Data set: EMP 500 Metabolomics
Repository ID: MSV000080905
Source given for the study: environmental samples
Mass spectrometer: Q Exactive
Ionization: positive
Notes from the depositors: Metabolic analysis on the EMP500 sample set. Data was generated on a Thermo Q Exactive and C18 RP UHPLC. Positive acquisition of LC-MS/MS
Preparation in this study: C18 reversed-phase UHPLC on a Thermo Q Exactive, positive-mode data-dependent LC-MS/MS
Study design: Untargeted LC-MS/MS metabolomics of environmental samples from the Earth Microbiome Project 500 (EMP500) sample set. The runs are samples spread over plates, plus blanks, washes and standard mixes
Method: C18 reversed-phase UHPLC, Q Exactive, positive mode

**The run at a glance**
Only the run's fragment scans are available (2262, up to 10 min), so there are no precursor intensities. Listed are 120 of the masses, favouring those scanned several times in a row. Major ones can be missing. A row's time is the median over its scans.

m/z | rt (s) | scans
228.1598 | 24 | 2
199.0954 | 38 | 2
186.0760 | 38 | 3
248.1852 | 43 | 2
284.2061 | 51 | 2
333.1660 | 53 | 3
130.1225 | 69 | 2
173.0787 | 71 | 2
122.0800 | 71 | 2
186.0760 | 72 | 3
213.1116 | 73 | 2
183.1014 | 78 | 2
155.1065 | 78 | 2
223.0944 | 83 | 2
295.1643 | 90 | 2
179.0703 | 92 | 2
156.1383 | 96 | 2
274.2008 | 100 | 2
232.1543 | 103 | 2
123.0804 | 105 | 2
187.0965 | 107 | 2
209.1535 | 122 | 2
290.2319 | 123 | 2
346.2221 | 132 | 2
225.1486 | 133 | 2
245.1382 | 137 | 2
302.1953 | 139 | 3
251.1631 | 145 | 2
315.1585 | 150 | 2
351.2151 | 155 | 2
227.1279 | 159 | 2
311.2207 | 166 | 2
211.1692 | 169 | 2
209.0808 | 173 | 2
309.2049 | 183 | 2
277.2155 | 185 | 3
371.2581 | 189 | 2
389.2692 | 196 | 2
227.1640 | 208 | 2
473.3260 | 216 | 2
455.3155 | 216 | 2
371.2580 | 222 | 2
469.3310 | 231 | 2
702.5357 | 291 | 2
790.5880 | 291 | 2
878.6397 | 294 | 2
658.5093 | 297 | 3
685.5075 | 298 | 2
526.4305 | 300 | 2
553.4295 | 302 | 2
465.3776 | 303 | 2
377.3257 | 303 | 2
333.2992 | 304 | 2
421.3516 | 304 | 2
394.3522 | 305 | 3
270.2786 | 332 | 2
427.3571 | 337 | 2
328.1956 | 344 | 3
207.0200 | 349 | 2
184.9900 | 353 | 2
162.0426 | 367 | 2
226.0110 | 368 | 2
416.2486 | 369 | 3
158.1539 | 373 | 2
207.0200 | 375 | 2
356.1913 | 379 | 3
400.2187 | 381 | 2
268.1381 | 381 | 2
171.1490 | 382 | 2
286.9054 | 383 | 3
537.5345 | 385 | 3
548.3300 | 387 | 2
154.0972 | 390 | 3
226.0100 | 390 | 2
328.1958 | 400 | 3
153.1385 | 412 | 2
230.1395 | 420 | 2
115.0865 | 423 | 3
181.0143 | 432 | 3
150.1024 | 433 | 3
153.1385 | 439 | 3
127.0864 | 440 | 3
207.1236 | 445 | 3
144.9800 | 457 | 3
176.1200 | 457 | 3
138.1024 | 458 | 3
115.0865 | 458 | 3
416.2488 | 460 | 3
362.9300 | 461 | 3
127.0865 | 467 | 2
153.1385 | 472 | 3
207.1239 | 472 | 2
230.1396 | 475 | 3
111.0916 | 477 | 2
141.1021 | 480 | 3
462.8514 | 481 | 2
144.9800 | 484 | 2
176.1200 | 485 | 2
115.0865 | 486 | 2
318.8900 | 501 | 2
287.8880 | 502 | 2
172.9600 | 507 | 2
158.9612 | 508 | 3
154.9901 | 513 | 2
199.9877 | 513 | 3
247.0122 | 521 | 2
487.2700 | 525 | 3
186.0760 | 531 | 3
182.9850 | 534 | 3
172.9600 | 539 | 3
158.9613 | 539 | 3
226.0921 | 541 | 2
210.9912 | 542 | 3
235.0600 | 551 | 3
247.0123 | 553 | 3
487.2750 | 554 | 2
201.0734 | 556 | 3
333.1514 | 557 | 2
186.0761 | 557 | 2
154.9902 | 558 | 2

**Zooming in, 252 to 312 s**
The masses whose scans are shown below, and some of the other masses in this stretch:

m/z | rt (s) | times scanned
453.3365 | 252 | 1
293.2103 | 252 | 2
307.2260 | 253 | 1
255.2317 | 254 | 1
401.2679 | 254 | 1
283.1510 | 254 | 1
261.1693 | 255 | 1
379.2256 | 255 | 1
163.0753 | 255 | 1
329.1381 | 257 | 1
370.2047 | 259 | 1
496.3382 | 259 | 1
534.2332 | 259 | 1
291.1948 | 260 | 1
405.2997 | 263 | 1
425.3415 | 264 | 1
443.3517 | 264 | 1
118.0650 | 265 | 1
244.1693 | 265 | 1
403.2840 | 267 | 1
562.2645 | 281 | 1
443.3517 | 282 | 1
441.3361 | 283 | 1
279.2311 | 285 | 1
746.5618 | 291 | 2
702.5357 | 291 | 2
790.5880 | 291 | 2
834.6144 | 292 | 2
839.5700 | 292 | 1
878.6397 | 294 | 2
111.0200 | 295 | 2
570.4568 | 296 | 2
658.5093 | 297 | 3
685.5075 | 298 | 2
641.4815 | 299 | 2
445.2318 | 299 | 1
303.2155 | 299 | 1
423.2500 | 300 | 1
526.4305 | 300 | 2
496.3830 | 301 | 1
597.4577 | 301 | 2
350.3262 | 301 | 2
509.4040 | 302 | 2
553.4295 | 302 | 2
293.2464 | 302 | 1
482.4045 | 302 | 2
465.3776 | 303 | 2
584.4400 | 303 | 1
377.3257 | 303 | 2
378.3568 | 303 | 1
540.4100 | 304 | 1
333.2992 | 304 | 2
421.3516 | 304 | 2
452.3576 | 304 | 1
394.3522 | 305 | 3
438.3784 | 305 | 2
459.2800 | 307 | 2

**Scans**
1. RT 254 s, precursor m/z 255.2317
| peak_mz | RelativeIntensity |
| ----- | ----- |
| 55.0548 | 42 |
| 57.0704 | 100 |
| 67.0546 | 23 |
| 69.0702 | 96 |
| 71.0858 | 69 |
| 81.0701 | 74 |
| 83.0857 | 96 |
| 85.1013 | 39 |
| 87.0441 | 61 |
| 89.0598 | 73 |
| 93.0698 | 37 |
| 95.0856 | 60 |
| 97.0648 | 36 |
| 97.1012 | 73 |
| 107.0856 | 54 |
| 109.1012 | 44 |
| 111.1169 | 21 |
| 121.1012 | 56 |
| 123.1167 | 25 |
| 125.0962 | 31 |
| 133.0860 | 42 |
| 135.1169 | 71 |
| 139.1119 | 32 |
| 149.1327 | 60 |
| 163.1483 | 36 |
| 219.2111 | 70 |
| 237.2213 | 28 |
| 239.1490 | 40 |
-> Ion formula C16H31O2+; adduct and structure open. Class: Fatty Acyls.
Peak formulas, by exact mass:
  m/z 237.2213 C16H29O+ loss of H2O
  m/z 219.2111 C16H27+ loss of 2 H2O
  m/z 139.1119 C9H15O+ loss of C7H16O
  m/z 135.1169 C10H15+
  m/z 125.0962 C8H13O+ loss of C8H18O
  m/z 123.1167 C9H15+ loss of C7H16O2
  m/z 121.1012 C9H13+
  m/z 111.1169 C8H15+ loss of C8H16O2
  m/z 109.1012 C8H13+ loss of C8H18O2
  m/z 107.0856 C8H11+
  m/z 97.1012 C7H13+ loss of C9H18O2
  m/z 97.0648 C6H9O+ loss of C10H22O
  m/z 95.0856 C7H11+ loss of C9H20O2
  m/z 93.0698 C7H9+
  m/z 87.0441 C4H7O2+ loss of C12H24
  m/z 85.1013 C6H13+ loss of C10H18O2
  m/z 83.0857 C6H11+ loss of C10H20O2
  m/z 81.0701 C6H9+ loss of C10H22O2
  m/z 71.0858 C5H11+ loss of C11H20O2
  m/z 69.0702 C5H9+ loss of C11H22O2
  m/z 67.0546 C5H7+ loss of C11H24O2
  m/z 57.0704 C4H9+ loss of C12H22O2
  m/z 55.0548 C4H7+

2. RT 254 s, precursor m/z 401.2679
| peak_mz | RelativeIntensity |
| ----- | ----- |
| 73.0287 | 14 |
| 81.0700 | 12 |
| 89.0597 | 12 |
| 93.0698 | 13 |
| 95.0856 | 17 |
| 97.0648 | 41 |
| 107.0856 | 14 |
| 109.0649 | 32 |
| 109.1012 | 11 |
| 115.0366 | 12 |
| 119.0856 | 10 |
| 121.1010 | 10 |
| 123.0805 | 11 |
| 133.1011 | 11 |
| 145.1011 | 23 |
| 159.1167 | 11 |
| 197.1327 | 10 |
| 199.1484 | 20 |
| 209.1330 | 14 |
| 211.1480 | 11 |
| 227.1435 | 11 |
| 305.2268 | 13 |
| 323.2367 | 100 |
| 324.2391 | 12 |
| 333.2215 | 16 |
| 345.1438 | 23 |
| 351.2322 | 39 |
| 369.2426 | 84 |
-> Ion formula C25H37O4+; adduct and structure open. Class: Steroids and steroid derivatives.
Peak formulas, by exact mass:
  m/z 369.2426 C24H33O3+ loss of CH4O
  m/z 351.2322 C24H31O2+
  m/z 333.2215 C24H29O+
  m/z 323.2367 C23H31O+ loss of C2H6O3
  m/z 305.2268 C23H29+
  m/z 227.1435 C16H19O+ loss of C9H18O3
  m/z 211.1480 C16H19+ loss of C9H18O4
  m/z 209.1330 C16H17+ loss of C9H20O4
  m/z 199.1484 C15H19+
  m/z 197.1327 C15H17+
  m/z 159.1167 C12H15+
  m/z 145.1011 C11H13+
  m/z 133.1011 C10H13+
  m/z 123.0805 C8H11O+
  m/z 121.1010 C9H13+
  m/z 119.0856 C9H11+
  m/z 109.1012 C8H13+
  m/z 109.0649 C7H9O+
  m/z 107.0856 C8H11+
  m/z 97.0648 C6H9O+
  m/z 95.0856 C7H11+
  m/z 93.0698 C7H9+
  m/z 81.0700 C6H9+
  m/z 73.0287 C3H5O2+

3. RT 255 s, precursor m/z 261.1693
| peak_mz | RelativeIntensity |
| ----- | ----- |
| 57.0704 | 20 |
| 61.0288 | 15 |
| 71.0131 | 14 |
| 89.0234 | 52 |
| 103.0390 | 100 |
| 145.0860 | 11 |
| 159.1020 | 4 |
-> C13H25O5+; most likely C13H24O5 as [M+H]+. No structure assigned.
Peak formulas, by exact mass:
  m/z 145.0860 C7H13O3+ loss of C6H12O2
  m/z 103.0390 C4H7O3+ loss of C9H18O2
  m/z 89.0234 C3H5O3+ loss of C10H20O2
  m/z 71.0131 C3H3O2+ loss of C10H22O3
  m/z 61.0288 C2H5O2+
  m/z 57.0704 C4H9+

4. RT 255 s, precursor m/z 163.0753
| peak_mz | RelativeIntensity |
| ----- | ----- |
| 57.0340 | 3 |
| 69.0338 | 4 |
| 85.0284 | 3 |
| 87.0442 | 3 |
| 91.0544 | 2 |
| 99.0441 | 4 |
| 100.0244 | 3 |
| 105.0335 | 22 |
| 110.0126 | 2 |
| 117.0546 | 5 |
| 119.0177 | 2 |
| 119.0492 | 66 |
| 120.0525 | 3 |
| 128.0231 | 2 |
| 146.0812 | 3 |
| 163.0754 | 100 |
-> Ion formula C10H11O2+; adduct and structure open. May be an in-source fragment.
Peak formulas, by exact mass:
  m/z 163.0754 precursor
  m/z 119.0492 C8H7O+ loss of C2H4O
  m/z 105.0335 C7H5O+ loss of C3H6O
  m/z 99.0441 C5H7O2+ loss of C5H4
  m/z 87.0442 C4H7O2+ loss of C6H4
  m/z 85.0284 C4H5O2+ loss of C6H6
  m/z 69.0338 C4H5O+ loss of C6H6O
  m/z 57.0340 C3H5O+ loss of C7H6O

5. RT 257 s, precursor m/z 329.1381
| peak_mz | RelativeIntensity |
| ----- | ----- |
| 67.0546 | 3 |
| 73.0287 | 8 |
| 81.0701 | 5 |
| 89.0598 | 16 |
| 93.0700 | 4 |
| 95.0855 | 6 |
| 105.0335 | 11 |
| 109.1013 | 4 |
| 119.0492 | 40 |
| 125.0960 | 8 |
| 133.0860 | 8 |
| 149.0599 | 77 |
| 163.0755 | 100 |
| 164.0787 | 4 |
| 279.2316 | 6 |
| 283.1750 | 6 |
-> C19H21O5+; most likely C19H20O5 as [M+H]+. No structure assigned. Class: Benzene and substituted derivatives.
Peak formulas, by exact mass:
  m/z 163.0755 C10H11O2+ loss of C9H10O3
  m/z 149.0599 C9H9O2+ loss of C10H12O3
  m/z 125.0960 C8H13O+
  m/z 119.0492 C8H7O+
  m/z 109.1013 C8H13+
  m/z 105.0335 C7H5O+
  m/z 95.0855 C7H11+
  m/z 81.0701 C6H9+
  m/z 73.0287 C3H5O2+

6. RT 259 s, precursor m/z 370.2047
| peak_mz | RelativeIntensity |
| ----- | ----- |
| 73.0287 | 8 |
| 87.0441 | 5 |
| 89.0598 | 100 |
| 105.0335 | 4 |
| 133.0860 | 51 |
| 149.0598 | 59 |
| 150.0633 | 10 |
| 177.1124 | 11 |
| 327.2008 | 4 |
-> Tentative composition C15H32NO9+.
Peak formulas, by exact mass:
  m/z 327.2008 C14H31O8+ loss of HNCO
  m/z 177.1124 C8H17O4+ loss of C7H15NO5
  m/z 149.0598 C9H9O2+
  m/z 133.0860 C6H13O3+
  m/z 105.0335 C7H5O+
  m/z 89.0598 C4H9O2+
  m/z 87.0441 C4H7O2+
  m/z 73.0287 C3H5O2+

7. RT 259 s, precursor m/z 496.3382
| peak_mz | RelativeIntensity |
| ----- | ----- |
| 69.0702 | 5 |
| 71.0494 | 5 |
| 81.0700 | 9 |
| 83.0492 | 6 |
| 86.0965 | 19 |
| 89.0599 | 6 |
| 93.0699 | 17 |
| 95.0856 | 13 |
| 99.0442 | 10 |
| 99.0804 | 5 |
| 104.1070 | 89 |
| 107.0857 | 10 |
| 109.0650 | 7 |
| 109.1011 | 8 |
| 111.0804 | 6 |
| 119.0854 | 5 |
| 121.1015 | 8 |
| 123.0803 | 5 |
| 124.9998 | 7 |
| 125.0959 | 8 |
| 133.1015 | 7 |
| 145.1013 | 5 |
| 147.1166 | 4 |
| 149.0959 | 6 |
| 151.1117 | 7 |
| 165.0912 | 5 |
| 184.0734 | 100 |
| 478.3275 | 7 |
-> Fragments are those of a lysophosphatidylcholine. Mass fits LPC 16:0, C24H50NO7P, as [M+H]+.
Peak formulas, by exact mass:
  m/z 478.3275 C24H49NO6P+ loss of H2O
  m/z 184.0734 C5H15NO4P+
  m/z 165.0912 C10H13O2+
  m/z 151.1117 C10H15O+
  m/z 149.0959 C10H13O+
  m/z 147.1166 C11H15+
  m/z 145.1013 C11H13+
  m/z 133.1015 C10H13+
  m/z 125.0959 C8H13O+
  m/z 124.9998 C2H6O4P+
  m/z 123.0803 C8H11O+
  m/z 121.1015 C9H13+
  m/z 119.0854 C9H11+
  m/z 111.0804 C7H11O+
  m/z 109.1011 C8H13+
  m/z 109.0650 C7H9O+
  m/z 107.0857 C8H11+
  m/z 104.1070 C5H14NO+
  m/z 99.0804 C6H11O+
  m/z 99.0442 C5H7O2+
  m/z 95.0856 C7H11+
  m/z 93.0699 C7H9+
  m/z 86.0965 C5H12N+
  m/z 83.0492 C5H7O+
  m/z 81.0700 C6H9+
  m/z 71.0494 C4H7O+
  m/z 69.0702 C5H9+

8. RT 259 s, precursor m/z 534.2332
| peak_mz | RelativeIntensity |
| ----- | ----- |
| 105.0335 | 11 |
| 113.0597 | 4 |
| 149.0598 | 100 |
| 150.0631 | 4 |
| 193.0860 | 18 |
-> C27H36NO10+; most likely C27H32O10 as [M+NH4]+. No structure assigned. Class: Benzene and substituted derivatives.
Chance of each structure for C27H32O10 [M+NH4]+:
  O=C(CCCC(=O)OCCOCCOC(=O)c1ccccc1)OCCOCCOC(=O)c1ccccc1 (in silico), p=20%
  not listed, p=80%
Peak formulas, by exact mass:
  m/z 193.0860 C11H13O3+
  m/z 149.0598 C9H9O2+
  m/z 105.0335 C7H5O+

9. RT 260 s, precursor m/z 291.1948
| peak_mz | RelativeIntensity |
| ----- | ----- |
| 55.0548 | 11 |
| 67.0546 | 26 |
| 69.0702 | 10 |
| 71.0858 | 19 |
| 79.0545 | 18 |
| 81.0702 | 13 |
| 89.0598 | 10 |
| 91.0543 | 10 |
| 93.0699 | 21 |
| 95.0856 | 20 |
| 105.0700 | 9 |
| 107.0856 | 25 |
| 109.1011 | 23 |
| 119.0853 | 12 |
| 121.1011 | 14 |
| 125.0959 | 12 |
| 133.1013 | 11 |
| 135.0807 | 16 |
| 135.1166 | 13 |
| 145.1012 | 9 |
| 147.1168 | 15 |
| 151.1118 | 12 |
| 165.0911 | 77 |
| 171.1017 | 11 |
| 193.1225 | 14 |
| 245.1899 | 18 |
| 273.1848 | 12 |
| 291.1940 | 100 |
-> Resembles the [M+H]+ spectrum of FA 18:4 (m/z 277.2162); the precursor differs by +O -H2. 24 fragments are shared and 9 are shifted. Ion C18H27O3+, neutral C18H26O3. The link is tentative.
Peak formulas, by exact mass:
  m/z 291.1940 precursor
  m/z 273.1848 C18H25O2+ loss of H2O
  m/z 193.1225 C12H17O2+ loss of C6H10O
  m/z 165.0911 C10H13O2+ loss of C8H14O
  m/z 151.1118 C10H15O+ loss of C8H12O2
  m/z 147.1168 C11H15+ loss of C7H12O3
  m/z 145.1012 C11H13+ loss of C7H14O3
  m/z 135.1166 C10H15+ loss of C8H12O3
  m/z 135.0807 C9H11O+ loss of C9H16O2
  m/z 133.1013 C10H13+ loss of C8H14O3
  m/z 121.1011 C9H13+ loss of C9H14O3
  m/z 119.0853 C9H11+ loss of C9H16O3
  m/z 109.1011 C8H13+ loss of C10H14O3
  m/z 107.0856 C8H11+ loss of C10H16O3
  m/z 105.0700 C8H9+ loss of C10H18O3
  m/z 95.0856 C7H11+ loss of C11H16O3
  m/z 93.0699 C7H9+ loss of C11H18O3
  m/z 91.0543 C7H7+
  m/z 81.0702 C6H9+
  m/z 79.0545 C6H7+
  m/z 71.0858 C5H11+
  m/z 69.0702 C5H9+
  m/z 67.0546 C5H7+
  m/z 55.0548 C4H7+

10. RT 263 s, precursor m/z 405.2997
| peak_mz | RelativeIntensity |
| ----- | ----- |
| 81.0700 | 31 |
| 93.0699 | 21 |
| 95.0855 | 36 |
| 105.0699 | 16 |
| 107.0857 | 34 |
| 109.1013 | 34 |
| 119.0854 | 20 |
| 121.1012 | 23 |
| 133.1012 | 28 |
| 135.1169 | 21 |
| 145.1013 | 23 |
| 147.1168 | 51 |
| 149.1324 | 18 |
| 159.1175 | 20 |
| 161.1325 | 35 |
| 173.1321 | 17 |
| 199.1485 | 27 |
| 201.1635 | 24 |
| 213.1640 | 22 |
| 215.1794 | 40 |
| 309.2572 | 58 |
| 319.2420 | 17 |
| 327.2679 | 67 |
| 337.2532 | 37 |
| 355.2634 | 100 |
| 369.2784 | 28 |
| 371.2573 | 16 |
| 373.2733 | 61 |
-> C25H40O4, [M+H]+: methyl (3alpha)-3-hydroxy-12-oxocholan-24-oate or an isomer (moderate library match). COC(=O)CCC(C)C1CCC2C3CCC4CC(O)CCC4(C)C3CC(=O)C12C. Compound class: Lipids and lipid-like molecules / Steroids and steroid derivatives.
Peak formulas, by exact mass:
  m/z 373.2733 C24H37O3+ loss of CH4O
  m/z 369.2784 C25H37O2+ loss of 2 H2O
  m/z 355.2634 C24H35O2+
  m/z 337.2532 C24H33O+
  m/z 327.2679 C23H35O+ loss of C2H6O3
  m/z 319.2420 C24H31+
  m/z 309.2572 C23H33+
  m/z 215.1794 C16H23+ loss of C9H18O4
  m/z 213.1640 C16H21+ loss of C9H20O4
  m/z 201.1635 C15H21+
  m/z 199.1485 C15H19+
  m/z 173.1321 C13H17+
  m/z 161.1325 C12H17+
  m/z 159.1175 C12H15+
  m/z 149.1324 C11H17+
  m/z 147.1168 C11H15+
  m/z 145.1013 C11H13+
  m/z 135.1169 C10H15+
  m/z 133.1012 C10H13+
  m/z 121.1012 C9H13+
  m/z 119.0854 C9H11+
  m/z 109.1013 C8H13+
  m/z 107.0857 C8H11+
  m/z 105.0699 C8H9+
  m/z 95.0855 C7H11+
  m/z 93.0699 C7H9+
  m/z 81.0700 C6H9+

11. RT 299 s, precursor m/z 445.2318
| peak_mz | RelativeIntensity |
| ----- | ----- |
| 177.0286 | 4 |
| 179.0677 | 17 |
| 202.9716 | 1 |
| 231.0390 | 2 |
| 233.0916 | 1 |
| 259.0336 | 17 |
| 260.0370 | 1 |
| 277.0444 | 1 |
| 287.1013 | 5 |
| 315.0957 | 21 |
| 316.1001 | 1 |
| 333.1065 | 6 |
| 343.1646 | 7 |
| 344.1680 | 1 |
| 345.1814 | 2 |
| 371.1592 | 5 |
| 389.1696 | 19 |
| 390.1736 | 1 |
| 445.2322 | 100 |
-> Tentatively dibutyl 2-dibutoxyphosphorylbutanedioate, CCCCOC(=O)CC(C(=O)OCCCC)P(=O)(OCCCC)OCCCC (C20H39O7P, [M+Na]+). Class: Organic phosphonic acids and derivatives.
Chance of each structure for C20H39O7P [M+Na]+:
  dibutyl 2-dibutoxyphosphorylbutanedioate, CCCCOC(=O)CC(C(=O)OCCCC)P(=O)(OCCCC)OCCCC, p=54%
  CC(C)COC(=O)CC(C(=O)OCC(C)C)P(=O)(OCC(C)C)OCC(C)C (in silico), p=6%
  not listed, p=40%
Peak formulas, by exact mass:
  m/z 445.2322 precursor
  m/z 389.1696 C16H31NaO7P+ loss of C4H8
  m/z 371.1592 C16H29NaO6P+ loss of C4H10O
  m/z 343.1646 C15H29NaO5P+ loss of C5H10O2
  m/z 333.1065 C12H23NaO7P+ loss of C8H16
  m/z 315.0957 C12H21NaO6P+ loss of C8H18O
  m/z 287.1013 C11H21NaO5P+ loss of C9H18O2
  m/z 259.0336 C8H13NaO6P+ loss of C12H26O
  m/z 233.0916 C8H19NaO4P+
  m/z 231.0390 C7H13NaO5P+
  m/z 202.9716 C4H5NaO6P+
  m/z 179.0677 C8H12NaO3+
  m/z 177.0286 C4H11NaO4P+

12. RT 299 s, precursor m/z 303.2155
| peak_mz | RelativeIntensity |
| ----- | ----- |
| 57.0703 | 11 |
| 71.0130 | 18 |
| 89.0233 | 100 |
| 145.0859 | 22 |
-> Tentatively dibutyl 2-butoxybutanedioate, CCCCOC(=O)CC(OCCCC)C(=O)OCCCC (C16H30O5, [M+H]+).
Chance of each structure for C16H30O5 [M+H]+:
  dibutyl 2-butoxybutanedioate, CCCCOC(=O)CC(OCCCC)C(=O)OCCCC, p=60%
  bis(2-methylpropyl) 2-(2-methylpropoxy)butanedioate, CC(C)COC(=O)CC(OCC(C)C)C(=O)OCC(C)C, p=9%
  not listed, p=31%
Peak formulas, by exact mass:
  m/z 145.0859 C7H13O3+ loss of C9H18O2
  m/z 89.0233 C3H5O3+
  m/z 71.0130 C3H3O2+
  m/z 57.0703 C4H9+

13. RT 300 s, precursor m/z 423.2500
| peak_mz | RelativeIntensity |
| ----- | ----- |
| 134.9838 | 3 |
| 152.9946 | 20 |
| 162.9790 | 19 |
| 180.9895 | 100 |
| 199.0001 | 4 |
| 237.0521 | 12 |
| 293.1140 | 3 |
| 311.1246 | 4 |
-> Appears at about the same time as scan 11, and together they fit one molecule, C20H39O7P, as [M+Na]+ there and [M+H]+ here. Tentatively dibutyl 2-dibutoxyphosphorylbutanedioate, CCCCOC(=O)CC(C(=O)OCCCC)P(=O)(OCCCC)OCCCC (C20H39O7P, [M+H]+). Class: Organic phosphonic acids and derivatives.
Chance of each structure for C20H39O7P [M+H]+:
  dibutyl 2-dibutoxyphosphorylbutanedioate, CCCCOC(=O)CC(C(=O)OCCCC)P(=O)(OCCCC)OCCCC, p=63%
  not listed, p=37%
Peak formulas, by exact mass:
  m/z 237.0521 C8H14O6P+ loss of C12H26O
  m/z 180.9895 C4H6O6P+
  m/z 162.9790 C4H4O5P+
  m/z 152.9946 C3H6O5P+

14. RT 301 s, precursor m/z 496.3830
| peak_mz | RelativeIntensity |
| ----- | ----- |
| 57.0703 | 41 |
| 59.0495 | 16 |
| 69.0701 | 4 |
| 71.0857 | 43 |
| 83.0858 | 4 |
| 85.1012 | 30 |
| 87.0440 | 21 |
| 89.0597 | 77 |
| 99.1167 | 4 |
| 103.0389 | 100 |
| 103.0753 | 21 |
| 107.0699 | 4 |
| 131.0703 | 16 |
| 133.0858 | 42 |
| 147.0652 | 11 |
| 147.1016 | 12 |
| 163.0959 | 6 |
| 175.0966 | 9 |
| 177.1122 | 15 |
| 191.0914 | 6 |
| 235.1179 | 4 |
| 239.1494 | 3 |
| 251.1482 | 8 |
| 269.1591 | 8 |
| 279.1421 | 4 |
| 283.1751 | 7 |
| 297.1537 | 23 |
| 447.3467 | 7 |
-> Tentatively CCCCCCCCCCCCCOCCOCCOCCOCCOCCOCC(=O)O or a related isomer (C25H50O8, [M+NH4]+). Class: Carboxylic acids and derivatives.
Peak formulas, by exact mass:
  m/z 297.1537 C12H25O8+ loss of C13H29N
  m/z 283.1751 C12H27O7+
  m/z 269.1591 C11H25O7+
  m/z 251.1482 C11H23O6+
  m/z 235.1179 C10H19O6+
  m/z 191.0914 C8H15O5+
  m/z 177.1122 C8H17O4+
  m/z 175.0966 C8H15O4+
  m/z 163.0959 C7H15O4+
  m/z 147.1016 C7H15O3+
  m/z 147.0652 C6H11O4+
  m/z 133.0858 C6H13O3+
  m/z 131.0703 C6H11O3+
  m/z 103.0753 C5H11O2+
  m/z 103.0389 C4H7O3+
  m/z 89.0597 C4H9O2+
  m/z 87.0440 C4H7O2+
  m/z 85.1012 C6H13+
  m/z 83.0858 C6H11+
  m/z 71.0857 C5H11+
  m/z 69.0701 C5H9+
  m/z 59.0495 C3H7O+
  m/z 57.0703 C4H9+

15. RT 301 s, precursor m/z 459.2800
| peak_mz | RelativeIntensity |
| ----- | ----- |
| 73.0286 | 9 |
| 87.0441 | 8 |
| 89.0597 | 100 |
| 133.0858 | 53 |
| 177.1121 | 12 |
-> Tentatively decaethylene glycol, OCCOCCOCCOCCOCCOCCOCCOCCOCCOCCO (C20H42O11, [M+H]+). Class: Organooxygen compounds.
Chance of each structure for C20H42O11 [M+H]+:
  decaethylene glycol, OCCOCCOCCOCCOCCOCCOCCOCCOCCOCCO, p=67%
  not listed, p=33%
Peak formulas, by exact mass:
  m/z 177.1121 C8H17O4+
  m/z 133.0858 C6H13O3+
  m/z 89.0597 C4H9O2+
  m/z 87.0441 C4H7O2+
  m/z 73.0286 C3H5O2+

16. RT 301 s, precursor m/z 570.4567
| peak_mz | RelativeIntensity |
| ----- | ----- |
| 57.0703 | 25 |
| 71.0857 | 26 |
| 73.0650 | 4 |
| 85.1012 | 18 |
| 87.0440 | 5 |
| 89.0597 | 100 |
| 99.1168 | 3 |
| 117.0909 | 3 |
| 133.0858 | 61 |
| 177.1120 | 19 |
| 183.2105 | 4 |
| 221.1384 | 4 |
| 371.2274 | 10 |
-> Tentatively CCCCCCCCCCCCCOCCOCCOCCOCCOCCOCCOCCOCCO or a related isomer (C29H60O9, [M+NH4]+). Class: Organooxygen compounds.
Chance of each structure for C29H60O9 [M+NH4]+:
  CCCCCCCCCCCCCOCCOCCOCCOCCOCCOCCOCCOCCO, p=41%
  CC(C)CCCCCCCCCCOCCOCCOCCOCCOCCOCCOCCOCCO, p=10%
  not listed, p=49%
Peak formulas, by exact mass:
  m/z 371.2274 C16H35O9+ loss of C13H29N
  m/z 177.1120 C8H17O4+
  m/z 133.0858 C6H13O3+
  m/z 89.0597 C4H9O2+
  m/z 87.0440 C4H7O2+
  m/z 85.1012 C6H13+
  m/z 73.0650 C4H9O+
  m/z 71.0857 C5H11+
  m/z 57.0703 C4H9+

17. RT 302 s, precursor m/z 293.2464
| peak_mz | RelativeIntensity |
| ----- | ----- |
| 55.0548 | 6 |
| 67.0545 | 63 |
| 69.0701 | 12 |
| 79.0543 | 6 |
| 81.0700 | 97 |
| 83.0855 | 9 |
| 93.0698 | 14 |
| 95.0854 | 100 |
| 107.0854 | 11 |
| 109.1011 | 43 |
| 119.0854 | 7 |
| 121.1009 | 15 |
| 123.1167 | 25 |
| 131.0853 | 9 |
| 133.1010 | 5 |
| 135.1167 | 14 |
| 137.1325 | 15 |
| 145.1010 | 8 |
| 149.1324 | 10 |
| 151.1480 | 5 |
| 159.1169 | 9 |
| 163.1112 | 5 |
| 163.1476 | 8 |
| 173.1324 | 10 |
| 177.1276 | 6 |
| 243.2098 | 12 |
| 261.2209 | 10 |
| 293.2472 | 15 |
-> Tentatively the lipid FA 18:3 methyl ester (C19H32O2, [M+H]+).
Peak formulas, by exact mass:
  m/z 293.2472 precursor
  m/z 261.2209 C18H29O+ loss of CH4O
  m/z 243.2098 C18H27+
  m/z 177.1276 C12H17O+ loss of C7H16O
  m/z 163.1476 C12H19+ loss of C7H14O2
  m/z 163.1112 C11H15O+ loss of C8H18O
  m/z 159.1169 C12H15+
  m/z 151.1480 C11H19+ loss of C8H14O2
  m/z 149.1324 C11H17+ loss of C8H16O2
  m/z 145.1010 C11H13+
  m/z 137.1325 C10H17+ loss of C9H16O2
  m/z 135.1167 C10H15+ loss of C9H18O2
  m/z 133.1010 C10H13+ loss of C9H20O2
  m/z 131.0853 C10H11+
  m/z 123.1167 C9H15+ loss of C10H18O2
  m/z 121.1009 C9H13+ loss of C10H20O2
  m/z 119.0854 C9H11+ loss of C10H22O2
  m/z 109.1011 C8H13+ loss of C11H20O2
  m/z 107.0854 C8H11+ loss of C11H22O2
  m/z 95.0854 C7H11+ loss of C12H22O2
  m/z 93.0698 C7H9+
  m/z 83.0855 C6H11+
  m/z 81.0700 C6H9+
  m/z 79.0543 C6H7+
  m/z 69.0701 C5H9+
  m/z 67.0545 C5H7+
  m/z 55.0548 C4H7+

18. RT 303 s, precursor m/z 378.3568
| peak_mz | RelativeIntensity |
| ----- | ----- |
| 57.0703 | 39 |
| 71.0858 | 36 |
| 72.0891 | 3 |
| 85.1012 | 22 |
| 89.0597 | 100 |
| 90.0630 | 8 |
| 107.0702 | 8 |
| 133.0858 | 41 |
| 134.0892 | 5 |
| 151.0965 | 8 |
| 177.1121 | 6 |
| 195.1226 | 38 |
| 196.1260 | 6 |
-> Tentatively 2-[2-(2-pentadecoxyethoxy)ethoxy]ethanol, CCCCCCCCCCCCCCCOCCOCCOCCO or a related isomer (C21H44O4, [M+NH4]+). Class: Organooxygen compounds.
Peak formulas, by exact mass:
  m/z 151.0965 C6H15O4+
  m/z 107.0702 C4H11O3+
  m/z 85.1012 C6H13+
  m/z 71.0858 C5H11+
  m/z 57.0703 C4H9+

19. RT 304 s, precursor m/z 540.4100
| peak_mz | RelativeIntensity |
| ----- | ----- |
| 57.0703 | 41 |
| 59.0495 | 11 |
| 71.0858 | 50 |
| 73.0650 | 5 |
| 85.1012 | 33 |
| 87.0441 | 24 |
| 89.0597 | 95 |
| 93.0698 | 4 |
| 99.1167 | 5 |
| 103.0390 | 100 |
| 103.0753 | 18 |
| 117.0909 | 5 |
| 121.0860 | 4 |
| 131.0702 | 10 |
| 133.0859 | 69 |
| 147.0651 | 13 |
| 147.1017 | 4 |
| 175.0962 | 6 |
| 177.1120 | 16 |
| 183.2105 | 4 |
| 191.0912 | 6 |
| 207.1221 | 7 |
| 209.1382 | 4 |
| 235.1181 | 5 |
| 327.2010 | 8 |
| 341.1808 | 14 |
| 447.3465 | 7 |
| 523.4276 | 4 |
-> Tentatively CCCCCCCCCCCCCOCCOCCOCCOCCOCCOCCOCC(=O)O or a related isomer (C27H54O9, [M+NH4]+). Class: Carboxylic acids and derivatives.
Peak formulas, by exact mass:
  m/z 341.1808 C14H29O9+ loss of C13H29N
  m/z 327.2010 C14H31O8+
  m/z 235.1181 C10H19O6+
  m/z 207.1221 C9H19O5+
  m/z 191.0912 C8H15O5+
  m/z 177.1120 C8H17O4+
  m/z 175.0962 C8H15O4+
  m/z 147.1017 C7H15O3+
  m/z 147.0651 C6H11O4+
  m/z 133.0859 C6H13O3+
  m/z 131.0702 C6H11O3+
  m/z 121.0860 C5H13O3+
  m/z 117.0909 C6H13O2+
  m/z 103.0753 C5H11O2+
  m/z 103.0390 C4H7O3+
  m/z 99.1167 C7H15+
  m/z 93.0698 C7H9+
  m/z 89.0597 C4H9O2+
  m/z 87.0441 C4H7O2+
  m/z 85.1012 C6H13+
  m/z 73.0650 C4H9O+
  m/z 71.0858 C5H11+
  m/z 59.0495 C3H7O+
  m/z 57.0703 C4H9+

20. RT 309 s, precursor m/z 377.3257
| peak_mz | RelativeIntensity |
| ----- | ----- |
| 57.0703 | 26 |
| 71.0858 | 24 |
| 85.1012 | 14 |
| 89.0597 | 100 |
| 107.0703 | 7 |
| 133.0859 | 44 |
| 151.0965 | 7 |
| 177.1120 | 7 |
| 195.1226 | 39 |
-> Tentatively 2-[2-[2-(2-tridecoxyethoxy)ethoxy]ethoxy]ethanol, CCCCCCCCCCCCCOCCOCCOCCOCCO or a related isomer (C21H44O5, [M+H]+). Class: Organooxygen compounds.
Peak formulas, by exact mass:
  m/z 195.1226 C8H19O5+ loss of C13H26
  m/z 151.0965 C6H15O4+
  m/z 107.0703 C4H11O3+
  m/z 85.1012 C6H13+
  m/z 71.0858 C5H11+
  m/z 57.0703 C4H9+

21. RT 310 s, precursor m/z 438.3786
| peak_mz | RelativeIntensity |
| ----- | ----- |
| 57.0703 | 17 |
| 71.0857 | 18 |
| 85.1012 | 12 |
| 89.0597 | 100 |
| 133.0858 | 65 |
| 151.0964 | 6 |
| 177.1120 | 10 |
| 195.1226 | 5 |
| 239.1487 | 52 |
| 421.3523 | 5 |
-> C23H52NO6+; most likely C23H48O6 as [M+NH4]+. No structure assigned. Class: Organooxygen compounds.
Chance of each structure for C23H48O6 [M+NH4]+:
  2-[2-[2-[2-(2-tridecoxyethoxy)ethoxy]ethoxy]ethoxy]ethanol, CCCCCCCCCCCCCOCCOCCOCCOCCOCCO, p=13%
  CCCCCCCCCCCC(C)OCCOCCOCCOCCOCCO (in silico), p=8%
  CCCCCCCC(CCCCC)OCCOCCOCCOCCOCCO, p=3%
  not listed, p=76%
Peak formulas, by exact mass:
  m/z 421.3523 C23H49O6+ loss of NH3
  m/z 239.1487 C10H23O6+ loss of C13H29N
  m/z 195.1226 C8H19O5+
  m/z 151.0964 C6H15O4+
  m/z 85.1012 C6H13+
  m/z 71.0857 C5H11+
  m/z 57.0703 C4H9+

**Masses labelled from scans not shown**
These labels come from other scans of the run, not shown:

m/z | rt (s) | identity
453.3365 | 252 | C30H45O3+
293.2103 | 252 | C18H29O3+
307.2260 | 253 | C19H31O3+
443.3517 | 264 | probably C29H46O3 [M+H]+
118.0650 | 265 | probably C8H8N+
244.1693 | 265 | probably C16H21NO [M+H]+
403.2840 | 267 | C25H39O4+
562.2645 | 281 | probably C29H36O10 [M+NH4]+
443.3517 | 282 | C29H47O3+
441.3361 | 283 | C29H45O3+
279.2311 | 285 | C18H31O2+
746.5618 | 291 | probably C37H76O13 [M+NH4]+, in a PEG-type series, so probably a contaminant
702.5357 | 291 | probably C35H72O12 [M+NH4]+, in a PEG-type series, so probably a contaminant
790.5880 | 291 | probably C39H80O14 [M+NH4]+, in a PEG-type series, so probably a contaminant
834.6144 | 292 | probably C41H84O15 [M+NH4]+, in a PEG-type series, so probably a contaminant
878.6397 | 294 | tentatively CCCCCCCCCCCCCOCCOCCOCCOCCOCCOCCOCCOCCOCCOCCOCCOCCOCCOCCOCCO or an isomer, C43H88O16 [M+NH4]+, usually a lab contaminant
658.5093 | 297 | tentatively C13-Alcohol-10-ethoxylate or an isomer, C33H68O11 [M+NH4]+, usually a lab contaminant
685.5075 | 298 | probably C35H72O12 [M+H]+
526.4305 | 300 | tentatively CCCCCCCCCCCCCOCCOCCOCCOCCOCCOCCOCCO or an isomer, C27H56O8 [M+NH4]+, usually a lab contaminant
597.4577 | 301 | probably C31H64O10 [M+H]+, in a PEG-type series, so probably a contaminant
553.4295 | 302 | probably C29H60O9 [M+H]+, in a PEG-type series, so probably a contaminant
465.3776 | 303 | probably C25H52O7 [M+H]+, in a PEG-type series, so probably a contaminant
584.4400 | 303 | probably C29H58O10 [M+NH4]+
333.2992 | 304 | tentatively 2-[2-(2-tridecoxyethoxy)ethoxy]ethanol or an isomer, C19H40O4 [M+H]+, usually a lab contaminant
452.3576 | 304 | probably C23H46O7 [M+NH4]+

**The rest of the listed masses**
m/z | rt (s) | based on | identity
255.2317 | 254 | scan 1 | C16H31O2+
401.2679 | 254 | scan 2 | C25H37O4+
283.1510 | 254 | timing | probably [M+Na]+ of the molecule that gives 261.1693 (C13H24O5)
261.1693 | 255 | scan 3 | probably C13H24O5 [M+H]+
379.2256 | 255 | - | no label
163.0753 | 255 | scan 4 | C10H11O2+
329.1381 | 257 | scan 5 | probably C19H20O5 [M+H]+
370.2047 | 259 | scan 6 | tentatively C15H32NO9+
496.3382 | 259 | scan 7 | LPC 16:0, C24H50NO7P [M+H]+
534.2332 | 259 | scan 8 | probably C27H32O10 [M+NH4]+
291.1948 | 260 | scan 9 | probably C18H26O3 [M+H]+
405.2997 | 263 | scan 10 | tentatively methyl (3alpha)-3-hydroxy-12-oxocholan-24-oate or an isomer, C25H40O4 [M+H]+
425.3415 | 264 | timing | probably [M+H-H2O]+ of the molecule that gives 443.3517 (C29H46O3)
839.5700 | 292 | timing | probably [M+Na]+ of the molecule that gives 834.6144 (C41H84O15), in a PEG-type series, so probably a contaminant
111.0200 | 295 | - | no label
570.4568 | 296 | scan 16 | tentatively CCCCCCCCCCCCCOCCOCCOCCOCCOCCOCCOCCOCCO or an isomer, C29H60O9 [M+NH4]+, usually a lab contaminant
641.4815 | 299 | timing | probably [M+H]+ of the molecule that gives 658.5093 (tentatively C13-Alcohol-10-ethoxylate or an isomer), usually a lab contaminant
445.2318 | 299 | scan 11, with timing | probably [M+Na]+ of the molecule that gives 423.2500 (tentatively dibutyl 2-dibutoxyphosphorylbutanedioate), usually a lab contaminant
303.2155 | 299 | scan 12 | tentatively dibutyl 2-butoxybutanedioate, C16H30O5 [M+H]+, usually a lab contaminant
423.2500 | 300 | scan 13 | tentatively dibutyl 2-dibutoxyphosphorylbutanedioate, C20H39O7P [M+H]+, usually a lab contaminant
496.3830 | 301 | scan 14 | tentatively CCCCCCCCCCCCCOCCOCCOCCOCCOCCOCC(=O)O or an isomer, C25H50O8 [M+NH4]+, usually a lab contaminant
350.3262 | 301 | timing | probably [M+NH4]+ of the molecule that gives 333.2992 (tentatively 2-[2-(2-tridecoxyethoxy)ethoxy]ethanol or an isomer), usually a lab contaminant
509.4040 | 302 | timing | probably [M+H]+ of the molecule that gives 526.4305 (tentatively CCCCCCCCCCCCCOCCOCCOCCOCCOCCOCCOCCO or an isomer), usually a lab contaminant
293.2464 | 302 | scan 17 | tentatively FA 18:3 methyl ester, C19H32O2 [M+H]+
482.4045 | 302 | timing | probably [M+NH4]+ of the molecule that gives 465.3776 (C25H52O7), in a PEG-type series, so probably a contaminant
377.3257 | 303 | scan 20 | tentatively 2-[2-[2-(2-tridecoxyethoxy)ethoxy]ethoxy]ethanol or an isomer, C21H44O5 [M+H]+, usually a lab contaminant
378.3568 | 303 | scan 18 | tentatively 2-[2-(2-pentadecoxyethoxy)ethoxy]ethanol or an isomer, C21H44O4 [M+NH4]+, usually a lab contaminant
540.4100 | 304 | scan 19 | tentatively CCCCCCCCCCCCCOCCOCCOCCOCCOCCOCCOCC(=O)O or an isomer, C27H54O9 [M+NH4]+, usually a lab contaminant
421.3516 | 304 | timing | probably [M+H]+ of the molecule that gives 438.3784 (C23H48O6), in a PEG-type series, so probably a contaminant
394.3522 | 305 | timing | probably [M+NH4]+ of the molecule that gives 377.3257 (C21H44O5), usually a lab contaminant
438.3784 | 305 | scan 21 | probably C23H48O6 [M+NH4]+, in a PEG-type series, so probably a contaminant
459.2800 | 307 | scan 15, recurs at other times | tentatively decaethylene glycol, C20H42O11 [M+H]+, usually a lab contaminant (perhaps background, or a peak's tail)

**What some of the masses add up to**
- At 255 s, 2 masses probably come from one molecule, C13H24O5: 261.1693 [M+H]+ and 283.1510 [M+Na]+.
- At 264 s, 2 masses probably come from one molecule, C29H46O3: 443.3517 [M+H]+ and 425.3415 [M+H-H2O]+.
- At 292 s, 2 masses probably come from one molecule, C41H84O15, in a PEG-type series, so probably a contaminant: 834.6144 [M+NH4]+ and 839.5700 [M+Na]+.
- At 297 s, 2 masses probably come from one molecule, tentatively C13-Alcohol-10-ethoxylate or an isomer (C33H68O11), usually a lab contaminant: 658.5093 [M+NH4]+ and 641.4815 [M+H]+.
- At 300 s, 2 masses probably come from one molecule, tentatively dibutyl 2-dibutoxyphosphorylbutanedioate (C20H39O7P), usually a lab contaminant: 423.2500 [M+H]+ and 445.2318 [M+Na]+.
- At 300 s, 2 masses probably come from one molecule, tentatively CCCCCCCCCCCCCOCCOCCOCCOCCOCCOCCOCCO or an isomer (C27H56O8), usually a lab contaminant: 526.4305 [M+NH4]+ and 509.4040 [M+H]+.
- At 303 s, 2 masses probably come from one molecule, C25H52O7, in a PEG-type series, so probably a contaminant: 465.3776 [M+H]+ and 482.4045 [M+NH4]+.
- At 303 s, 2 masses probably come from one molecule, tentatively 2-[2-[2-(2-tridecoxyethoxy)ethoxy]ethoxy]ethanol or an isomer (C21H44O5), usually a lab contaminant: 377.3257 [M+H]+ and 394.3522 [M+NH4]+.
- At 304 s, 2 masses probably come from one molecule, tentatively 2-[2-(2-tridecoxyethoxy)ethoxy]ethanol or an isomer (C19H40O4), usually a lab contaminant: 333.2992 [M+H]+ and 350.3262 [M+NH4]+.
- At 305 s, 2 masses probably come from one molecule, C23H48O6, in a PEG-type series, so probably a contaminant: 438.3784 [M+NH4]+ and 421.3516 [M+H]+.